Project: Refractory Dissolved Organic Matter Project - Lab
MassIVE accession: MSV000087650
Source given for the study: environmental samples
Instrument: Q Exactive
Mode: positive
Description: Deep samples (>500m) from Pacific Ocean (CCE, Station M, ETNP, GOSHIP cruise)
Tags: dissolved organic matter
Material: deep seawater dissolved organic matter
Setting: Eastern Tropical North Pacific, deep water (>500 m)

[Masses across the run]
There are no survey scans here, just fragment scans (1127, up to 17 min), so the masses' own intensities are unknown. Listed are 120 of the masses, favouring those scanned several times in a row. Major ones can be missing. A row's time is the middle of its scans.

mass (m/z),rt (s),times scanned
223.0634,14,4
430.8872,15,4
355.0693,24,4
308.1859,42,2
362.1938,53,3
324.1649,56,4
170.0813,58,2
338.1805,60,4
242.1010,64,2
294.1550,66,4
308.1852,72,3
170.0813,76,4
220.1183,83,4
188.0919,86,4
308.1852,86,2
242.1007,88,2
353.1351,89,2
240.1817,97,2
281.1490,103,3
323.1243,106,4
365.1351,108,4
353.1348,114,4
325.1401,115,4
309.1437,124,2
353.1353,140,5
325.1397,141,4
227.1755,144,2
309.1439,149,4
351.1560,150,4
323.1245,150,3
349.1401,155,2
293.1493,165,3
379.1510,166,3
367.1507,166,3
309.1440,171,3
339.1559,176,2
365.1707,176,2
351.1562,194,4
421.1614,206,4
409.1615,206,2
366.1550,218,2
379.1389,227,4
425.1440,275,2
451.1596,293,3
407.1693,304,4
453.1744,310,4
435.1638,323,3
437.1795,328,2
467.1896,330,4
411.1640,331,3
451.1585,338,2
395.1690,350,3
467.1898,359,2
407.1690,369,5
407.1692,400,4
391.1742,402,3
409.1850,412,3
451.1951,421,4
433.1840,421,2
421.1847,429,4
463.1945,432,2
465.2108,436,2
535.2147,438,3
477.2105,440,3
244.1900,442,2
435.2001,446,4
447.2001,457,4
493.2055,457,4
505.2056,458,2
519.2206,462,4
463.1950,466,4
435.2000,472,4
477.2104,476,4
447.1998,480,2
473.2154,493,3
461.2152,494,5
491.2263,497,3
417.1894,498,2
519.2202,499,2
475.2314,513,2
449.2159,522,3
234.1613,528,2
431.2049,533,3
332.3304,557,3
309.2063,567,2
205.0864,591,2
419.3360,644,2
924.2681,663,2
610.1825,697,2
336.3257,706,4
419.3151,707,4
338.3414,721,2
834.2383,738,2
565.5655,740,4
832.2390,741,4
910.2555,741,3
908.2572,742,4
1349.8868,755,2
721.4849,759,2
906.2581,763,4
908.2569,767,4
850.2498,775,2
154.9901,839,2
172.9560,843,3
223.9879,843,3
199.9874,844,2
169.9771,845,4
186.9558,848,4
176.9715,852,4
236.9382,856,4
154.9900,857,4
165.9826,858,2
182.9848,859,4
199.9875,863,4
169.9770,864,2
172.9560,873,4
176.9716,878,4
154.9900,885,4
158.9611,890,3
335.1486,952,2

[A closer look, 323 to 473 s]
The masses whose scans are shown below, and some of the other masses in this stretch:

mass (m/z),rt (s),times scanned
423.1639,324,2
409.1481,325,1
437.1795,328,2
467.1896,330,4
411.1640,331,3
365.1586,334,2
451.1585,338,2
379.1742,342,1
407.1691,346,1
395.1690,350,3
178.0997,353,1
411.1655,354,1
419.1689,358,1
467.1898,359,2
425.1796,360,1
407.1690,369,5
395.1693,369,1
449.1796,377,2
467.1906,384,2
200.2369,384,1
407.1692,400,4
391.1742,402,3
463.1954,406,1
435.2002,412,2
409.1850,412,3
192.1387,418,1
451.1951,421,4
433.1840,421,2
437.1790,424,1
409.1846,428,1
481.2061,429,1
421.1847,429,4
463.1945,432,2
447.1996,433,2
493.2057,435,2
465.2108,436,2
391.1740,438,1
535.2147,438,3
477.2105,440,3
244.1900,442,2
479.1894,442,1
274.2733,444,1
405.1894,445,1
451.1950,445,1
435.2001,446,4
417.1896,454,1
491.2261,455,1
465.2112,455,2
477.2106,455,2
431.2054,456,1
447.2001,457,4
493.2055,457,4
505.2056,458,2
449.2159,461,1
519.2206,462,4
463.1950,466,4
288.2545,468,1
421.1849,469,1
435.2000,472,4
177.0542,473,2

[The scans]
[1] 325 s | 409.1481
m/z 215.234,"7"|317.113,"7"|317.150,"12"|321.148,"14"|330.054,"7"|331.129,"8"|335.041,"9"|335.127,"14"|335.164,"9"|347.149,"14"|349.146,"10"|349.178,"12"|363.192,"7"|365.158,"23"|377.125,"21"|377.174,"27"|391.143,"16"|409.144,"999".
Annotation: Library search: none. No formula scored well. Neutral losses: CO2 to 365.158.

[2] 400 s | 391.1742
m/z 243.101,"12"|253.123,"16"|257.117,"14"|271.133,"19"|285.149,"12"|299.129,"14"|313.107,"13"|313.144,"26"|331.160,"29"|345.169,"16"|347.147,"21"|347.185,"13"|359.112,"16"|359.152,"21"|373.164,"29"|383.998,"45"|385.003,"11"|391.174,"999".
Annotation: Ion C21H27O7+, likely [M+H]+ of C21H26O7; structure open.

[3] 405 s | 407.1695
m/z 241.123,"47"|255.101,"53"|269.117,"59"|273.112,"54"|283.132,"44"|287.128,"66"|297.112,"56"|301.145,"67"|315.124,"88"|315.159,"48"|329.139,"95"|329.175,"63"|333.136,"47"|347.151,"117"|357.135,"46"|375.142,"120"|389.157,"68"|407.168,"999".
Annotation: Best ion formula, uncertain: C21H27O8+. This scan alone may not settle the call.

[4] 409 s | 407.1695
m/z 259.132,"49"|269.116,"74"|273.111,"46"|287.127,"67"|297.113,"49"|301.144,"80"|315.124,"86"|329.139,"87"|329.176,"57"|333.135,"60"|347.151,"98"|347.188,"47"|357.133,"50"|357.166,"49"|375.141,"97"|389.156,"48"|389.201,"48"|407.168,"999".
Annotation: The ion is C21H27O8+. This scan alone may not settle the call.

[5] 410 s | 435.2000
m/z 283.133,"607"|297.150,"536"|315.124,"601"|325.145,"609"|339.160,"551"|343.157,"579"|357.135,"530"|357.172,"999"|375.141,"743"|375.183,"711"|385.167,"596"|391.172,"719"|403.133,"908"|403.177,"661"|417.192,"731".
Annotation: Best ion formula, uncertain: C23H31O8+.

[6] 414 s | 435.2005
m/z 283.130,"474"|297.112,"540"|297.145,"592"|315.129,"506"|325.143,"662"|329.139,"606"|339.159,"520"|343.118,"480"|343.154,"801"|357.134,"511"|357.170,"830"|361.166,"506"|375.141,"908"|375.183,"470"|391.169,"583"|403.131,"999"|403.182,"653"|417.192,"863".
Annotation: The ion is C23H31O8+. This scan alone may not settle the call.

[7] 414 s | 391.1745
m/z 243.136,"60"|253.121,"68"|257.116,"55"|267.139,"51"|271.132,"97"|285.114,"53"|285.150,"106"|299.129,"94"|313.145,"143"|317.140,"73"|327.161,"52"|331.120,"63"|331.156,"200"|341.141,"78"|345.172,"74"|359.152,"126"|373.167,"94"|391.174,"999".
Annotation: The ion is C21H27O7+. This scan alone may not settle the call.

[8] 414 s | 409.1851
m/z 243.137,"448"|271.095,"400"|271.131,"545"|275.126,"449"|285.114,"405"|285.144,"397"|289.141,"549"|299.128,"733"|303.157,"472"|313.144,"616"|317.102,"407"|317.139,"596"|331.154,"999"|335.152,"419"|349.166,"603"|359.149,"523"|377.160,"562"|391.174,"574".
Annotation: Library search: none. No formula scored well. Neutral losses: H2O to 391.174.

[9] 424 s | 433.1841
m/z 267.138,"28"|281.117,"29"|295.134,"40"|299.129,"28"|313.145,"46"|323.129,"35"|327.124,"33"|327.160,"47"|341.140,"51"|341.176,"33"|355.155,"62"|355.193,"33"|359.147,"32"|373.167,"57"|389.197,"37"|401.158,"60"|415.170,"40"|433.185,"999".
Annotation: The ion is C23H29O8+. This scan alone may not settle the call.

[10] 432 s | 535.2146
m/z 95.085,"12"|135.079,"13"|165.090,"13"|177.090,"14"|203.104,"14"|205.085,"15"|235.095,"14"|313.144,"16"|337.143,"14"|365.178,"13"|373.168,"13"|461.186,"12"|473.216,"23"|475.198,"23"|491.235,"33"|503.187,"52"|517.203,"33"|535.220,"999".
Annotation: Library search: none. No formula scored well. Neutral losses: H2O to 517.203, CH4O to 503.187. Fragments with one fitting formula: 95.085 C7H11+.

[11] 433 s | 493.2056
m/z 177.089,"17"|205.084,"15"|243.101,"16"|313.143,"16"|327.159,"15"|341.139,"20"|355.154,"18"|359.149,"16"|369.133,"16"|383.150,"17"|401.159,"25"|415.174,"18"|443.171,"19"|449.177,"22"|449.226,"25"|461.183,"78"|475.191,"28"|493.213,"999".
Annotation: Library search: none. No formula scored well. Neutral losses: C6H12O6 to 313.143.

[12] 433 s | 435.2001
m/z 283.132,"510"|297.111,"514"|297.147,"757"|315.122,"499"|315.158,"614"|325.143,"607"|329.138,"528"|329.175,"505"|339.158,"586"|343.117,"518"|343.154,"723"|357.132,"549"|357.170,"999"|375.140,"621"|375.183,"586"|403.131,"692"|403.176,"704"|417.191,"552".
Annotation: Ion C23H31O8+, likely [M+H]+ of C23H30O8; structure open.
Fragment ions: 357.132 C20H21O6+ | 343.154 C20H23O5+ | 339.158 C21H23O4+ | 329.175 C20H25O4+ | 329.138 C19H21O5+ | 325.143 C20H21O4+ | 315.158 C19H23O4+ | 315.122 C18H19O5+ | 297.147 C19H21O3+ | 283.132 C18H19O3+

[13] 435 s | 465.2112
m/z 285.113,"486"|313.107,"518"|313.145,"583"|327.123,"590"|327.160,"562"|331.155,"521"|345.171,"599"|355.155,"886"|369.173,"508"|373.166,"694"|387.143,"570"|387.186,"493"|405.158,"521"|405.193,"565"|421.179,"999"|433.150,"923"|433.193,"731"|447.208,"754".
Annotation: Best ion formula, uncertain: C24H33O9+. This scan alone may not settle the call.

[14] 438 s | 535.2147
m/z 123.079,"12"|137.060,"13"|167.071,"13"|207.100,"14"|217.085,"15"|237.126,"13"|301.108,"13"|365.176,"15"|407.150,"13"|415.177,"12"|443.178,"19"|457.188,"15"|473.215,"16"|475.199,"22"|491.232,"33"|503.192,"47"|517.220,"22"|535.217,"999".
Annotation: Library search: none. No formula scored well. Fragments with one fitting formula: 137.060 C8H9O2+.

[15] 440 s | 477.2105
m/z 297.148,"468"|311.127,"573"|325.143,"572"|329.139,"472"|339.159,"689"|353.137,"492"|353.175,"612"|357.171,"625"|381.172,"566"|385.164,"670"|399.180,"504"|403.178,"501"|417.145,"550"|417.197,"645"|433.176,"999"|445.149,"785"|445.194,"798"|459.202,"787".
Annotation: Best ion formula, uncertain: C25H33O9+.

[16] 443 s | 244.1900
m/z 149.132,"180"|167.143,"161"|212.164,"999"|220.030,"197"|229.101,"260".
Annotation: Ion C13H26NO3+, likely [M+H]+ of C13H25NO3; structure open.
Fragment ions: 212.164 C12H22NO2+ | 167.143 C11H19O+ | 149.132 C11H17+

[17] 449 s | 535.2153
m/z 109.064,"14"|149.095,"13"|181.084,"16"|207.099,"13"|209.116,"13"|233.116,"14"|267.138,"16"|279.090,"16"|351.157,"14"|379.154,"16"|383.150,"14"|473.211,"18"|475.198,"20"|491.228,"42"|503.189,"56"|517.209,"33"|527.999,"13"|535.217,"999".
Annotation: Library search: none. No formula scored well. Fragments with one fitting formula: 109.064 C7H9O+.

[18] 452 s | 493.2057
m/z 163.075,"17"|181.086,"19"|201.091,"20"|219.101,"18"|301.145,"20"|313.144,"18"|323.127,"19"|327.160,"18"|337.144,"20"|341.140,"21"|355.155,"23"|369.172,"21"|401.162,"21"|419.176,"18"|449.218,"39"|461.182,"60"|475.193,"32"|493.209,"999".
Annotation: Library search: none. No formula scored well. Neutral losses: H2O to 475.193.

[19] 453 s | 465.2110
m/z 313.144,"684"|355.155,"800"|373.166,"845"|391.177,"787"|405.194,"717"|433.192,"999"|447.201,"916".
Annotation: Best ion formula, uncertain: C24H33O9+. This scan alone may not settle the call.

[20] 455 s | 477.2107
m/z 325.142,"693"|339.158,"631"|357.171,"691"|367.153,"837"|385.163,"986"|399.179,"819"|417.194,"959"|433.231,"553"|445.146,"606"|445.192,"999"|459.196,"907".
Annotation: Ion C25H33O9+, likely [M+H]+ of C25H32O9; structure open.

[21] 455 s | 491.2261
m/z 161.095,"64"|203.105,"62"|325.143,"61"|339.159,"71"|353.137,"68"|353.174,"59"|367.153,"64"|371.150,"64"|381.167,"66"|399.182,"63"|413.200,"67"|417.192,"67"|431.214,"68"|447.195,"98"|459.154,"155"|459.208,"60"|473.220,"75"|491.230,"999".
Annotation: Best ion formula, uncertain: C26H35O9+.
Fragment ions: 491.230 precursor | 381.167 C23H25O5+ | 353.174 C22H25O4+ | 339.159 C21H23O4+ | 325.143 C20H21O4+ | 203.105 C13H15O2+ | 161.095 C11H13O+
Chance of each structure for C26H34O9 [M+H]+: C=C1C(O)C2(O)OCC34C(CC5C(C)=CC(=O)C(OC)C5(C)C23)OC(=O)C(OC(=O)C(C)CC)C14 0.10 | not listed 0.90

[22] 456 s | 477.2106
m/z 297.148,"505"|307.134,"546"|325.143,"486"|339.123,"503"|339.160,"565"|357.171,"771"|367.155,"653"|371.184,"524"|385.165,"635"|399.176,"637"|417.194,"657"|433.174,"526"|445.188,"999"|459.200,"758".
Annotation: Ion C25H33O9+, likely [M+H]+ of C25H32O9; structure open.

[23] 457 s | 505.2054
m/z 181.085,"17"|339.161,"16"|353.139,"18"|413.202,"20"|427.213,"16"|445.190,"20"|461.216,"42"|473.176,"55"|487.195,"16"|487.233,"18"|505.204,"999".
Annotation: Best ion formula, uncertain: C26H33O10+. This scan alone may not settle the call.

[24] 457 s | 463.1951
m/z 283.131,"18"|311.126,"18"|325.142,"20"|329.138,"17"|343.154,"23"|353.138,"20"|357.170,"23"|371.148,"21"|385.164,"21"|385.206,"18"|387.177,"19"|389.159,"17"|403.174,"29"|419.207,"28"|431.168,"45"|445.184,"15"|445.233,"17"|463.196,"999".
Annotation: Ion C24H31O9+, likely [M+H]+ of C24H30O9; structure open.
Fragment ions: 463.196 precursor | 445.184 C24H29O8+ | 431.168 C23H27O8+ | 403.174 C22H27O7+ | 389.159 C21H25O7+ | 387.177 C22H27O6+ | 385.164 C22H25O6+ | 371.148 C21H23O6+ | 353.138 C21H21O5+ | 325.142 C20H21O4+ | 311.126 C19H19O4+ | 283.131 C18H19O3+

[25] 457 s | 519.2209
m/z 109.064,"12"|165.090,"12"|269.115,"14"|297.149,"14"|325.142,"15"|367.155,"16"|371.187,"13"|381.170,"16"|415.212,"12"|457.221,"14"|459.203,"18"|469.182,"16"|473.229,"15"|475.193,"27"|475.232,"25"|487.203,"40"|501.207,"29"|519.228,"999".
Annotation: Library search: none. No formula scored well.

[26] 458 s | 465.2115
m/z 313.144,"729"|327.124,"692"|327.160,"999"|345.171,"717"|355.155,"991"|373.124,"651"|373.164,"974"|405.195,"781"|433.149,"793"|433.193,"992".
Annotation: Best ion formula, uncertain: C24H33O9+. This scan alone may not settle the call.

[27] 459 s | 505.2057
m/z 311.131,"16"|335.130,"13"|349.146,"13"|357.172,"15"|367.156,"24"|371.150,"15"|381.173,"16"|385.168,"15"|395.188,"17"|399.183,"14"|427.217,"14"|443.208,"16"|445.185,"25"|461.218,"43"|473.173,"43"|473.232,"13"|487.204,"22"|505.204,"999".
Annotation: Best ion formula, uncertain: C26H33O10+. This scan alone may not settle the call.

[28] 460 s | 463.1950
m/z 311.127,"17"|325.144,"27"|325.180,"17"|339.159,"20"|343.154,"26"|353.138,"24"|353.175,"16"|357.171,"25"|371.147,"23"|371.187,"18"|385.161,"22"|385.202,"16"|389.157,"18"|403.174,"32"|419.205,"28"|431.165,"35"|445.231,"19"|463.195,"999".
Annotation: Best ion formula, uncertain: C24H31O9+. This scan alone may not settle the call.

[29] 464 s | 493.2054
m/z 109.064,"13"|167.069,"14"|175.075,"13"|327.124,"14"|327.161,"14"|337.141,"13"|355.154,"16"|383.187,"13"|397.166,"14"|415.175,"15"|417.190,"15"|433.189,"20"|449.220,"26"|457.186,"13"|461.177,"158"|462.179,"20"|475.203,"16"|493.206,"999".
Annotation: Best ion formula, uncertain: C25H33O10+. This scan alone may not settle the call.
Fragment ions: 493.206 precursor | 461.177 C24H29O9+ | 417.190 C23H29O7+ | 415.175 C23H27O7+ | 175.075 C11H11O2+ | 167.069 C9H11O3+ | 109.064 C7H9O+

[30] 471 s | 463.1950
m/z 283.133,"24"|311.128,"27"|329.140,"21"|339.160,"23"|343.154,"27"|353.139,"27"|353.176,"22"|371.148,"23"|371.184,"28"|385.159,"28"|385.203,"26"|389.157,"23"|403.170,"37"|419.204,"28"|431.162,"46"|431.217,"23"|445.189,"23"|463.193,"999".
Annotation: The ion is C24H31O9+. This scan alone may not settle the call.

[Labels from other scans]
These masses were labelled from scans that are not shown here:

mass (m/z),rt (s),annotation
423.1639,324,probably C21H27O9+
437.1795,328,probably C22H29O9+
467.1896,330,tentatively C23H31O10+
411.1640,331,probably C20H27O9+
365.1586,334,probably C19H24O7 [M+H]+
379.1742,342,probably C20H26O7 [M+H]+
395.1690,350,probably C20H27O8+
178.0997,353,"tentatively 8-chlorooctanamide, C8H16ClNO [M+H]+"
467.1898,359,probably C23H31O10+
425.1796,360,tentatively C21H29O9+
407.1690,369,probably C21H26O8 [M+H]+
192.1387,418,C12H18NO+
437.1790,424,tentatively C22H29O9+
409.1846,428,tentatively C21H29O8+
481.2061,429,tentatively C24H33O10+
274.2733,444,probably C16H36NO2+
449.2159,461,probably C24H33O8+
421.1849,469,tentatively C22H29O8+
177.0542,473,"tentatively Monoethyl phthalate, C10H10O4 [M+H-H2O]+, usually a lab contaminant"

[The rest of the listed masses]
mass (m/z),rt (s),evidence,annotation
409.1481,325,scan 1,unknown
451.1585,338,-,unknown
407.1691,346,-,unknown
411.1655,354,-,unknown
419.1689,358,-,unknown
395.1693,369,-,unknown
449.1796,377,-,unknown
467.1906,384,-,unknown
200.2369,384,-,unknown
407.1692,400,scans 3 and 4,tentatively C21H27O8+
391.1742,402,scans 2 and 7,probably C21H26O7 [M+H]+
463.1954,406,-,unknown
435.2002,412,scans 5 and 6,tentatively C23H31O8+
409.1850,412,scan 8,unknown
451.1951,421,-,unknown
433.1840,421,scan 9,probably C23H29O8+
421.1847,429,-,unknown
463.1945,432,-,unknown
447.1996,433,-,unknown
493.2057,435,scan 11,unknown
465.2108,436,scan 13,tentatively C24H33O9+
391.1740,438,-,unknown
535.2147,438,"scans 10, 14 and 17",unknown
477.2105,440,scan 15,tentatively C25H33O9+
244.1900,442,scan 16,probably C13H25NO3 [M+H]+
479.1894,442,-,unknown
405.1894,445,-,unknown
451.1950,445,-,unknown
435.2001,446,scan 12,probably C23H30O8 [M+H]+
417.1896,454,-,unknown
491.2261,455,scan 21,tentatively C26H35O9+
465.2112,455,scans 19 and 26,tentatively C24H33O9+
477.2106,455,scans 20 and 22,probably C25H32O9 [M+H]+
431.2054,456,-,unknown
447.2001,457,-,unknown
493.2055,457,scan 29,tentatively C25H33O10+
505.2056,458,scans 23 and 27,tentatively C26H33O10+
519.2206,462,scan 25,unknown
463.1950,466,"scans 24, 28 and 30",probably C24H30O9 [M+H]+
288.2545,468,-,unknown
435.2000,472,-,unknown